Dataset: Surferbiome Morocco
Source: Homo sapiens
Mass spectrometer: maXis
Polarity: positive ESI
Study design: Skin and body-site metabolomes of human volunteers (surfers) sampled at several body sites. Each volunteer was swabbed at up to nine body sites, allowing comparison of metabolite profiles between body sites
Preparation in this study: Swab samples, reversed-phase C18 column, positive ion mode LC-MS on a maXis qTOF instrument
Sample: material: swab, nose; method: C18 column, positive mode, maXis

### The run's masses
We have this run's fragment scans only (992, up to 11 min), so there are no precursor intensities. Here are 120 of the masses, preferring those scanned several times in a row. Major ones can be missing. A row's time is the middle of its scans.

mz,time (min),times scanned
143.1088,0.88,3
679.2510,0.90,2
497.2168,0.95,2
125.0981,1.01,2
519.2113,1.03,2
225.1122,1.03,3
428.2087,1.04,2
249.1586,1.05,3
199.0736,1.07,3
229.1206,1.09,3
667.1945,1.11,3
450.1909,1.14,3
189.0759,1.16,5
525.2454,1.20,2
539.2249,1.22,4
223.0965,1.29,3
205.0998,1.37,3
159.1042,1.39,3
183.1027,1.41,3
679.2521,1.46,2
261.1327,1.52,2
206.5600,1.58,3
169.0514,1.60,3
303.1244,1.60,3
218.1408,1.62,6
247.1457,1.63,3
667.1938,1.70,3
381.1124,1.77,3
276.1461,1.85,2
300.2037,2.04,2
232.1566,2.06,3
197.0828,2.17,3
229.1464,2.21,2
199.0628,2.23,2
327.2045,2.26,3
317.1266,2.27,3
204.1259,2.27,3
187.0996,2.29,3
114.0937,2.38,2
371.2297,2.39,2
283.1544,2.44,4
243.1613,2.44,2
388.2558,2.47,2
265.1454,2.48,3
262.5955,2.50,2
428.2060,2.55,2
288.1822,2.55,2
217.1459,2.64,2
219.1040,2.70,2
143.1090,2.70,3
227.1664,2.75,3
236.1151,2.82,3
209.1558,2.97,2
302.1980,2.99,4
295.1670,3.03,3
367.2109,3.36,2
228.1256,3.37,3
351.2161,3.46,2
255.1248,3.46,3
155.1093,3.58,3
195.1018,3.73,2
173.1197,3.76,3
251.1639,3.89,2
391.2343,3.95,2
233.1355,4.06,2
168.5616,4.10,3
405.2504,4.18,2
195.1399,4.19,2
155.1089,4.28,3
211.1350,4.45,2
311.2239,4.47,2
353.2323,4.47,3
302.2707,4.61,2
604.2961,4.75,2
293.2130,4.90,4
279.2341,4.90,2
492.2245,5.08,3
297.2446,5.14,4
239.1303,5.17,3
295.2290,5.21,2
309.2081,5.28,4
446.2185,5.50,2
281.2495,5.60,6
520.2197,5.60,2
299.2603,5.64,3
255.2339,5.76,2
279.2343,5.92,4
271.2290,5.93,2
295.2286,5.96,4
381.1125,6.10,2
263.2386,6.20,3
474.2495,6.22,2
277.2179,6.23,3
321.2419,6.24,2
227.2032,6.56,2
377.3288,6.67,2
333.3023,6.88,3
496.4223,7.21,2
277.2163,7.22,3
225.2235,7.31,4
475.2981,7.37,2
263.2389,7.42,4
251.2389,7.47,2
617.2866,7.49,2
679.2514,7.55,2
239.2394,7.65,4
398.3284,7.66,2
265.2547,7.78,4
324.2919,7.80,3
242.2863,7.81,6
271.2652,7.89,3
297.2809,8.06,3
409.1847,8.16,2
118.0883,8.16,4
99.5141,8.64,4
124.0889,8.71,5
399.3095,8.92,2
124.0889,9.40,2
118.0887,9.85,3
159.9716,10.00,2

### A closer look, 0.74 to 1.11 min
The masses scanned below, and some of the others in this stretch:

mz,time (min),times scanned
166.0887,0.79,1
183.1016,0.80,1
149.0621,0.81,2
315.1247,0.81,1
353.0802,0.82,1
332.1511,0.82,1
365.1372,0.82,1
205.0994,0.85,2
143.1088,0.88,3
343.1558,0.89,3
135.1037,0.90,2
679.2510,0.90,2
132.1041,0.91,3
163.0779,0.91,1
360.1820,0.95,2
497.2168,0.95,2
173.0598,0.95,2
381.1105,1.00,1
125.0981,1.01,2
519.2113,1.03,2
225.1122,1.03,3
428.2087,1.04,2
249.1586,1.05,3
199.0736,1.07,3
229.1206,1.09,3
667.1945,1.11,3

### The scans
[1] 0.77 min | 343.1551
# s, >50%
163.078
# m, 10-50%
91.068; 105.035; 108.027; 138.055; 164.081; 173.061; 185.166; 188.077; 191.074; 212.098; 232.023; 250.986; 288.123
Tentatively Di(propylene glycol) dibenzoate, CC(COCC(C)OC(=O)c1ccccc1)OC(=O)c1ccccc1 or a related isomer (C20H22O5, [M+H]+).
Assigned peaks: m/z 105.035 C7H5O+ | m/z 163.078 C10H11O2+ | m/z 173.061 C11H9O2+
Chance of each structure for C20H22O5 [M+H]+: Di(propylene glycol) dibenzoate, CC(COCC(C)OC(=O)c1ccccc1)OC(=O)c1ccccc1 43% | 2-(2-benzoyloxypropoxy)propyl benzoate, CC(COC(=O)c1ccccc1)OCC(C)OC(=O)c1ccccc1 6% | 3-(3-benzoyloxypropoxy)propyl benzoate, O=C(OCCCOCCCOC(=O)c1ccccc1)c1ccccc1 6% | something else 45%

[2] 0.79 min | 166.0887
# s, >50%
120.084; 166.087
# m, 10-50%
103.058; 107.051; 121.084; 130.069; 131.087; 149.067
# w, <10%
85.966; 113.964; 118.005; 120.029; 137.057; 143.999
The ion is C9H12NO2+.

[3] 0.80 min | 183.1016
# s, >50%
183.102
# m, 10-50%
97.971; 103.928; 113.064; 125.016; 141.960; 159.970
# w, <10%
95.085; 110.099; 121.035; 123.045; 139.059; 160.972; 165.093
Best ion formula, uncertain: C10H15O3+. This scan alone may not settle the call.

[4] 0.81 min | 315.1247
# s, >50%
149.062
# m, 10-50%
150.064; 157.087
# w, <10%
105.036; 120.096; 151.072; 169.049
Likely Diethylene glycol dibenzoate, O=C(OCCOCCOC(=O)c1ccccc1)c1ccccc1 or a close isomer (C18H18O5, [M+H]+).
Assigned peaks: m/z 105.036 C7H5O+ | m/z 149.062 C9H9O2+ | m/z 157.087 C8H13O3+
Chance of each structure for C18H18O5 [M+H]+: Diethylene glycol dibenzoate, O=C(OCCOCCOC(=O)c1ccccc1)c1ccccc1 41% | something else 59%

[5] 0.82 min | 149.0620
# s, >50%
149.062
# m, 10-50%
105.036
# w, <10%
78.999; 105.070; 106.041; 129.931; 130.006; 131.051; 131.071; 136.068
Best ion formula, uncertain: C9H9O2+.
Assigned peaks: m/z 105.036 C7H5O+ | m/z 105.070 C8H9+ | m/z 131.051 C9H7O+ | m/z 149.062 precursor

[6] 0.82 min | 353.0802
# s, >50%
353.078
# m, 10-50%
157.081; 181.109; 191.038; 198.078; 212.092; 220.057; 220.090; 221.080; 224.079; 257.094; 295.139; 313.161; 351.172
Best ion formula, uncertain: C18H18KO5+. Another ion of the same compound would help confirm this. Much of the strong signal is not assigned to this ion.

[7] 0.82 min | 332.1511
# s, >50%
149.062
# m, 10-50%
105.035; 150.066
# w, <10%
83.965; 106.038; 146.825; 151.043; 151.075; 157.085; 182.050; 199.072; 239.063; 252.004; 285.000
The ion is C18H22NO5+. This scan alone may not settle the call.
Assigned peaks: m/z 105.035 C7H5O+ | m/z 149.062 C9H9O2+

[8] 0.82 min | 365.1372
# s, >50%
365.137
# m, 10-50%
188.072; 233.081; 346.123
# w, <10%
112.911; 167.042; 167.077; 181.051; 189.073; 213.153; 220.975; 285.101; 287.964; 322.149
The ion is C20H22NaO5+. Another ion of the same compound would help confirm this.

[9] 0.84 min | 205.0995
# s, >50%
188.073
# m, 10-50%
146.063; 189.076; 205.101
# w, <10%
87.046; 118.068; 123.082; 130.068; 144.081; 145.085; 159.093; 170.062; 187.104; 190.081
[M+H]+ of C11H12N2O2, probably Tryptophan, NC(Cc1c[nH]c2ccccc12)C(=O)O.
Assigned peaks: m/z 144.081 C10H10N+ | m/z 146.063 C9H8NO+ | m/z 159.093 C10H11N2+ tryptophan immonium | m/z 170.062 C11H8NO+ | m/z 188.073 C11H10NO2+ | m/z 205.101 precursor
Chance of each structure for C11H12N2O2 [M+H]+: Tryptophan, NC(Cc1c[nH]c2ccccc12)C(=O)O 80% | something else 20%

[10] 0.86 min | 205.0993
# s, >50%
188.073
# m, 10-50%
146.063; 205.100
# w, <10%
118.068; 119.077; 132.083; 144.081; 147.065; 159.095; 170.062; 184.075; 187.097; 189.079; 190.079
[M+H]+ of C11H12N2O2, probably Tryptophan, NC(Cc1c[nH]c2ccccc12)C(=O)O.
Assigned peaks: m/z 144.081 C10H10N+ | m/z 146.063 C9H8NO+ | m/z 170.062 C11H8NO+ | m/z 188.073 C11H10NO2+ | m/z 205.100 precursor
Chance of each structure for C11H12N2O2 [M+H]+: Tryptophan, NC(Cc1c[nH]c2ccccc12)C(=O)O 82% | something else 18%

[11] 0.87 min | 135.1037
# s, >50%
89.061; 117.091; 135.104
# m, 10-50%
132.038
C6H15O3+; most likely C6H14O3 as [M+H]+. No structure assigned. Likely class: Organooxygen compounds. This scan alone may not settle the call.
Assigned peaks: m/z 89.061 C4H9O2+ | m/z 117.091 C6H13O2+ | m/z 135.104 precursor
Chance of each structure for C6H14O3 [M+H]+: 2-(2-Ethoxyethoxy)ethanol, CCOCCOCCO 25% | something else 75%

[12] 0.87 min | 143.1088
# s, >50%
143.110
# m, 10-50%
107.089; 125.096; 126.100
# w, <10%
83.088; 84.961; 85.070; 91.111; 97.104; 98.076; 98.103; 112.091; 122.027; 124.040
Best ion formula, uncertain: C8H15O2+.

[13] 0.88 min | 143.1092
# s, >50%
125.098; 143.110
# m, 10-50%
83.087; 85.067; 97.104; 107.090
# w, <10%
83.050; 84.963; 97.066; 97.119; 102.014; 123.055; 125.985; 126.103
C8H15O2+; most likely C8H14O2 as [M+H]+. No structure assigned. This scan alone may not settle the call.
Assigned peaks: m/z 83.050 C5H7O+ | m/z 83.087 C6H11+ | m/z 85.067 C5H9O+ | m/z 97.066 C6H9O+ | m/z 125.098 C8H13O+ | m/z 143.110 precursor
Chance of each structure for C8H14O2 [M+H]+: gamma-Octanolactone, CCCCC1CCC(=O)O1 8% | 3,6-Octanedione, CCC(=O)CCC(=O)CC 3% | 6-methylheptane-2,5-dione, CC(=O)CCC(=O)C(C)C 3% | 3-methylheptane-2,6-dione, CC(=O)CCC(C)C(C)=O 3% | 2,5-Octanedione, CCCC(=O)CCC(C)=O 3% | something else 80%

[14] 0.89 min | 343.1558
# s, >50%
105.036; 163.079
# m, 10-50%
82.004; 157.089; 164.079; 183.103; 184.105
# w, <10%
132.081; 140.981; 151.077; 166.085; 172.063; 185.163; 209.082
Best ion formula, uncertain: C20H23O5+. Much of the strong signal is not assigned to this ion.

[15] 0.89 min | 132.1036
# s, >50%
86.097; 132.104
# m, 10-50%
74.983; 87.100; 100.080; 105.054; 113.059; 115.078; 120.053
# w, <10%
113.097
The ion is C6H14NO2+. This scan alone may not settle the call.

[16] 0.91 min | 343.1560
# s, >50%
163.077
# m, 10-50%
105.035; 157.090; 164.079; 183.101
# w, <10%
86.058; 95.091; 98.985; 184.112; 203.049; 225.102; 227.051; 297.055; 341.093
[M+H]+ of C20H22O5; best candidate, uncertain: Di(propylene glycol) dibenzoate, CC(COCC(C)OC(=O)c1ccccc1)OC(=O)c1ccccc1.
Assigned peaks: m/z 105.035 C7H5O+ | m/z 163.077 C10H11O2+
Chance of each structure for C20H22O5 [M+H]+: Di(propylene glycol) dibenzoate, CC(COCC(C)OC(=O)c1ccccc1)OC(=O)c1ccccc1 63% | 2-(2-benzoyloxypropoxy)propyl benzoate, CC(COC(=O)c1ccccc1)OCC(C)OC(=O)c1ccccc1 8% | 3-(3-benzoyloxypropoxy)propyl benzoate, O=C(OCCCOCCCOC(=O)c1ccccc1)c1ccccc1 7% | something else 22%

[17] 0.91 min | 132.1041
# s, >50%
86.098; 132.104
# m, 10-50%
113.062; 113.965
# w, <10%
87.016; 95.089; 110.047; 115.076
C6H14NO2+; most likely C6H13NO2 as [M+H]+. No structure assigned. This scan alone may not settle the call.
Assigned peaks: m/z 86.098 C5H12N+ | m/z 115.076 C6H11O2+ | m/z 132.104 precursor
Chance of each structure for C6H13NO2 [M+H]+: Leucine, CC(C)CC(N)C(=O)O 21% | Isoleucine, CCC(C)C(N)C(=O)O 5% | something else 74%

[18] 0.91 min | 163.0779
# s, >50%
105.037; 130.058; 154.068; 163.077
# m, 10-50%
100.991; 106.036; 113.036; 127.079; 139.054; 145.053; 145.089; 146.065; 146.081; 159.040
Best ion formula, uncertain: C10H11O2+. This scan alone may not settle the call. Much of the strong signal is not assigned to this ion.

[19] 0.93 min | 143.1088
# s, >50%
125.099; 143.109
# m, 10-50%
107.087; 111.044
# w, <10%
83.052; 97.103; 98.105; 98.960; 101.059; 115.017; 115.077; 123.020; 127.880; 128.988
Best ion formula, uncertain: C8H15O2+.
Assigned peaks: m/z 83.052 C5H7O+ | m/z 97.103 C7H13+ | m/z 107.087 C8H11+ | m/z 115.077 C6H11O2+ | m/z 125.099 C8H13O+ | m/z 143.109 precursor
Chance of each structure for C8H14O2 [M+H]+: CCCC1CCCC(=O)O1 9% | gamma-Octanolactone, CCCCC1CCC(=O)O1 6% | 6,7-dimethyloxepan-2-one, CC1CCCC(=O)OC1C 4% | something else 81%

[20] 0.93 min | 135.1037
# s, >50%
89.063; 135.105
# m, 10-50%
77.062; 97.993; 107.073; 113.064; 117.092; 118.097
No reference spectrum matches. No confident formula. Mass differences fit C2H4 to 107.073.

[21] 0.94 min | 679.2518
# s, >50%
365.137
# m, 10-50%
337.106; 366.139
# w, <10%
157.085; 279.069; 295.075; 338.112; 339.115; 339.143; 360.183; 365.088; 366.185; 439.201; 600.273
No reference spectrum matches. No confident formula.

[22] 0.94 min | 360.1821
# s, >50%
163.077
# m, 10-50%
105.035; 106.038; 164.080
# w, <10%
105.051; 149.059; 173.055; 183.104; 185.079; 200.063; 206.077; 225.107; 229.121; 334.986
Best ion formula, uncertain: C20H26NO5+.
Assigned peaks: m/z 105.035 C7H5O+ | m/z 163.077 C10H11O2+ | m/z 183.104 C10H15O3+

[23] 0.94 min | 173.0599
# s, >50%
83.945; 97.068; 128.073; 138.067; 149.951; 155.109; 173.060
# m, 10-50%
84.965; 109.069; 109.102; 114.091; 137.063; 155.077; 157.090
Comes out with scan 11, and the two masses fit one molecule, C6H14O3, as [M+H]+ there and [M+K]+ here. Without that clue: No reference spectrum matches. No confident formula.

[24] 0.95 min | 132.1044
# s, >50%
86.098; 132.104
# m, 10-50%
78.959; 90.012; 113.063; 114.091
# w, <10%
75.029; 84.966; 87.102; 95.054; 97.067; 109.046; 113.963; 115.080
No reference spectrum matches. No confident formula. Mass differences fit CH2O2 to 86.098. By mass alone: 86.098 C5H12N+. Commonly read as 86.098 (leucine or isoleucine immonium), though other structures fit.

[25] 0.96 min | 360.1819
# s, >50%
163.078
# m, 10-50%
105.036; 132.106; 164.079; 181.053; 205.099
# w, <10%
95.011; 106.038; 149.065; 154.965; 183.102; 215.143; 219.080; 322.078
The ion is C20H26NO5+. This scan alone may not settle the call.
Assigned peaks: m/z 105.036 C7H5O+ | m/z 163.078 C10H11O2+ | m/z 181.053 C9H9O4+ | m/z 183.102 C10H15O3+ | m/z 215.143 C15H19O+

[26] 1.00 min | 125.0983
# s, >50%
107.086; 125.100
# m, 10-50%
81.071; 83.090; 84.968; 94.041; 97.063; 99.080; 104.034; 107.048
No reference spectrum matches. No confident formula. By mass alone: 81.071 C6H9+.

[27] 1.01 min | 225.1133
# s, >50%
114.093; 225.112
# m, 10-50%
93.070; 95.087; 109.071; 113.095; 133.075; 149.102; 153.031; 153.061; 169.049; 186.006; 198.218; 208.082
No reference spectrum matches. No confident formula. Mass differences fit C4H8 to 169.049, C5H8O4 to 93.070. By mass alone: 95.087 C7H11+.

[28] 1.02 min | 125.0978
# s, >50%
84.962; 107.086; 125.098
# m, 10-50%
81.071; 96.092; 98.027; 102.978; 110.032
The ion is C8H13O+. This scan alone may not settle the call.

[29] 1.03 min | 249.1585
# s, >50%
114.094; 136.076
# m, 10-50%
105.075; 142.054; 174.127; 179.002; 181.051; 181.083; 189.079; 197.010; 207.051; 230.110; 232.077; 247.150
The ion is C12H22N2NaO2+. Another ion of the same compound would help confirm this. Much of the strong signal is not assigned to this ion.

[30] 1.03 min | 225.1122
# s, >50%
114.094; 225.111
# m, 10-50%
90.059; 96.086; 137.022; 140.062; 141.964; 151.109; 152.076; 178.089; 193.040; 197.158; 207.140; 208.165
Best ion formula, uncertain: C10H18NaO4+. This spectrum alone may not be enough to confirm it. Much of the strong signal is not assigned to this ion.

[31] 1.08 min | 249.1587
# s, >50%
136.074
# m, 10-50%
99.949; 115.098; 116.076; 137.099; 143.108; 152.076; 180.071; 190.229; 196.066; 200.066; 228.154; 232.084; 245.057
The ion is C12H22N2NaO2+. Another ion of the same compound would help confirm this. Much of the strong signal is not assigned to this ion.

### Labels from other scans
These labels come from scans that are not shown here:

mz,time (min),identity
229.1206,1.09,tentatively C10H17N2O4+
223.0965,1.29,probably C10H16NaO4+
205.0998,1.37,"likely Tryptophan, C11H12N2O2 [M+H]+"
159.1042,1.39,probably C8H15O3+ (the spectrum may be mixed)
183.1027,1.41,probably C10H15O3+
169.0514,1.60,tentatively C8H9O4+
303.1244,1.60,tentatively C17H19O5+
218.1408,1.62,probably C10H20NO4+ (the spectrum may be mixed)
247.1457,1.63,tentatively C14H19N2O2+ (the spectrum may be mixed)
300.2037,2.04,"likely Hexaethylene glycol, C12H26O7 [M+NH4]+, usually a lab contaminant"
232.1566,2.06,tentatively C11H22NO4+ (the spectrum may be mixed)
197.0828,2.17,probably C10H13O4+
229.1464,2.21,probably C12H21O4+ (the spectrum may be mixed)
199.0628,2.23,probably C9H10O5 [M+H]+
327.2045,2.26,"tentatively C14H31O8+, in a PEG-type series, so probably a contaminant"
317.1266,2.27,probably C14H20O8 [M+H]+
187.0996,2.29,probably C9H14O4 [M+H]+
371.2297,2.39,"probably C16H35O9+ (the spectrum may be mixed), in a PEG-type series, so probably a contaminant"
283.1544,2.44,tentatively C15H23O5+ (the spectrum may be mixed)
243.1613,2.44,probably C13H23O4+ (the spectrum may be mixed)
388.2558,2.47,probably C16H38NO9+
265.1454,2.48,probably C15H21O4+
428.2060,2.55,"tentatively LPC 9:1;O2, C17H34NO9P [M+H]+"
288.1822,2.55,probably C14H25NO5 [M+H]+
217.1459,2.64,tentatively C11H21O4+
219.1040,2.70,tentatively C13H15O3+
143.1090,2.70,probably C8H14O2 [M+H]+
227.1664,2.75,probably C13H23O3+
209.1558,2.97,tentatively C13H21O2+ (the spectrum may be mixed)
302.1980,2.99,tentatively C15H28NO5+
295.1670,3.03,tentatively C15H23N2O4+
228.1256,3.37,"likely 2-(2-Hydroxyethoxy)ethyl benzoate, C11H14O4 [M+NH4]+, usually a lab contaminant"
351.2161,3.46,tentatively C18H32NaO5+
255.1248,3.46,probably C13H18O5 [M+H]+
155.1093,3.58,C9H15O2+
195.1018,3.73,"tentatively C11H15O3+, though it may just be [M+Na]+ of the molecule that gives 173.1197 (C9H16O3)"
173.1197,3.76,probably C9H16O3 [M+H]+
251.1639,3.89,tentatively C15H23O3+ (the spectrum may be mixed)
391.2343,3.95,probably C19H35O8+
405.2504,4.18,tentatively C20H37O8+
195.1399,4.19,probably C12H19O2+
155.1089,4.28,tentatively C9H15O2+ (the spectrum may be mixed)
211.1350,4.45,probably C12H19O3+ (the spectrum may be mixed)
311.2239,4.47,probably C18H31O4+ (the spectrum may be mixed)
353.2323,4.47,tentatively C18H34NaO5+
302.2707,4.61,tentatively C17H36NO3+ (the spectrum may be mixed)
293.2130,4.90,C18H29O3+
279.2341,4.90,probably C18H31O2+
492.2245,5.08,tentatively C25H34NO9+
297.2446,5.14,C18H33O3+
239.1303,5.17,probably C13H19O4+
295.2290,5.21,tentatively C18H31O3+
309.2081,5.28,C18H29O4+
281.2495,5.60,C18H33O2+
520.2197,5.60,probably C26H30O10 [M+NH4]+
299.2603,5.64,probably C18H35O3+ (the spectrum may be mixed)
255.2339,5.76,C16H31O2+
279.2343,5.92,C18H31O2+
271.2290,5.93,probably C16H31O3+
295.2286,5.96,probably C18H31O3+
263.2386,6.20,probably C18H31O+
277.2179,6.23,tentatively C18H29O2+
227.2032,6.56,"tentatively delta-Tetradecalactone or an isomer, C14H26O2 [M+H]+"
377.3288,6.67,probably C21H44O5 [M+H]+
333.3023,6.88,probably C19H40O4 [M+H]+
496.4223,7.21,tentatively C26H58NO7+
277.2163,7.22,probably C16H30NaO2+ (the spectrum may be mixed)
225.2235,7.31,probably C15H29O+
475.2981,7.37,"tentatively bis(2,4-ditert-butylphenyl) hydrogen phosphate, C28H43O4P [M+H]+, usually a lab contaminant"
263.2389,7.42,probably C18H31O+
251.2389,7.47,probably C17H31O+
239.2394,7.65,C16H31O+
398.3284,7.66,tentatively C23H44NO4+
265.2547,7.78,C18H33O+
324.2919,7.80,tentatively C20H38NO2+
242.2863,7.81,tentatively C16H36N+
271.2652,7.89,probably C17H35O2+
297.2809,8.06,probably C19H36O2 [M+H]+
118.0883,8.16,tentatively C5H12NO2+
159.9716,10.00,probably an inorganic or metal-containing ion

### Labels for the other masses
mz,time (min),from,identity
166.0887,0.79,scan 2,probably C9H12NO2+
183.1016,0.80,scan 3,tentatively C10H15O3+
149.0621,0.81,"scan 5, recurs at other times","tentatively C9H9O2+ (perhaps background, or a peak's tail)"
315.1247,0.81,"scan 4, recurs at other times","likely Diethylene glycol dibenzoate or an isomer, C18H18O5 [M+H]+, usually a lab contaminant (perhaps background, or a peak's tail)"
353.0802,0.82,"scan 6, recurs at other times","tentatively C18H18KO5+ (the spectrum may be mixed) (perhaps background, or a peak's tail)"
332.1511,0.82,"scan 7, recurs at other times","probably C18H22NO5+ (perhaps background, or a peak's tail)"
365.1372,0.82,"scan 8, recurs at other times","probably C20H22NaO5+ (perhaps background, or a peak's tail)"
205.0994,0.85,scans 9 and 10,"likely Tryptophan, C11H12N2O2 [M+H]+"
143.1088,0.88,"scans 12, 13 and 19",probably C8H14O2 [M+H]+
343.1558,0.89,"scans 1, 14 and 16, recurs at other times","tentatively Di(propylene glycol) dibenzoate or an isomer, C20H22O5 [M+H]+, usually a lab contaminant (perhaps background, or a peak's tail)"
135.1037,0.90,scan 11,probably C6H14O3 [M+H]+
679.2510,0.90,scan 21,unlabelled
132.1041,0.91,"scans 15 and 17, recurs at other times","probably C6H13NO2 [M+H]+ (perhaps background, or a peak's tail)"
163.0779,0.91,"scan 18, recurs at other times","tentatively C10H11O2+ (the spectrum may be mixed) (perhaps background, or a peak's tail)"
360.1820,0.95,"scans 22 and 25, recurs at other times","tentatively C20H26NO5+ (perhaps background, or a peak's tail)"
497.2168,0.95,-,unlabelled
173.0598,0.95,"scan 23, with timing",probably [M+K]+ of the molecule that gives 135.1037 (C6H14O3)
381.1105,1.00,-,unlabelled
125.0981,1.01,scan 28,probably C8H13O+
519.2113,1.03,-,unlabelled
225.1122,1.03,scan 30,tentatively C10H18NaO4+ (the spectrum may be mixed)
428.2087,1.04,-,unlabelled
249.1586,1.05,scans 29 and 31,probably C12H22N2NaO2+ (the spectrum may be mixed)
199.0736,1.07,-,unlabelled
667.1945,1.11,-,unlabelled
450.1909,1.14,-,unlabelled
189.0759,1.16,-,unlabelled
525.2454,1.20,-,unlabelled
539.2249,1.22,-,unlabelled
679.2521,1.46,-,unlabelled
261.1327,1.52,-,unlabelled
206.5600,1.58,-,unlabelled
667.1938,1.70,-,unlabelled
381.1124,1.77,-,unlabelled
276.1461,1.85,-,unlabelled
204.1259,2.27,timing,probably [M+NH4]+ of the molecule that gives 187.0996 (C9H14O4)
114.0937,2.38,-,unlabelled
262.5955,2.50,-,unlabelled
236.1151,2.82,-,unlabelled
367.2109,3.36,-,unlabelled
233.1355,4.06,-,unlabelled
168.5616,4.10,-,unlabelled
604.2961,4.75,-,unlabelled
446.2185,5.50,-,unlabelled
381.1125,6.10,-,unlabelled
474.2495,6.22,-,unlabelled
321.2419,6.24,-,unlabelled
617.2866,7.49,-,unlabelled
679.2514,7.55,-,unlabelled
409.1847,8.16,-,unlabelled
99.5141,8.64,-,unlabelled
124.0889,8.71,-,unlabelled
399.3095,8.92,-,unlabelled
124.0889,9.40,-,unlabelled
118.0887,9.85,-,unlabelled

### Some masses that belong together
- At 0.90 min, 2 masses probably come from one molecule, C6H14O3: 135.1037 [M+H]+ and 173.0598 [M+K]+.
- At 2.29 min, 2 masses probably come from one molecule, C9H14O4: 187.0996 [M+H]+ and 204.1259 [M+NH4]+.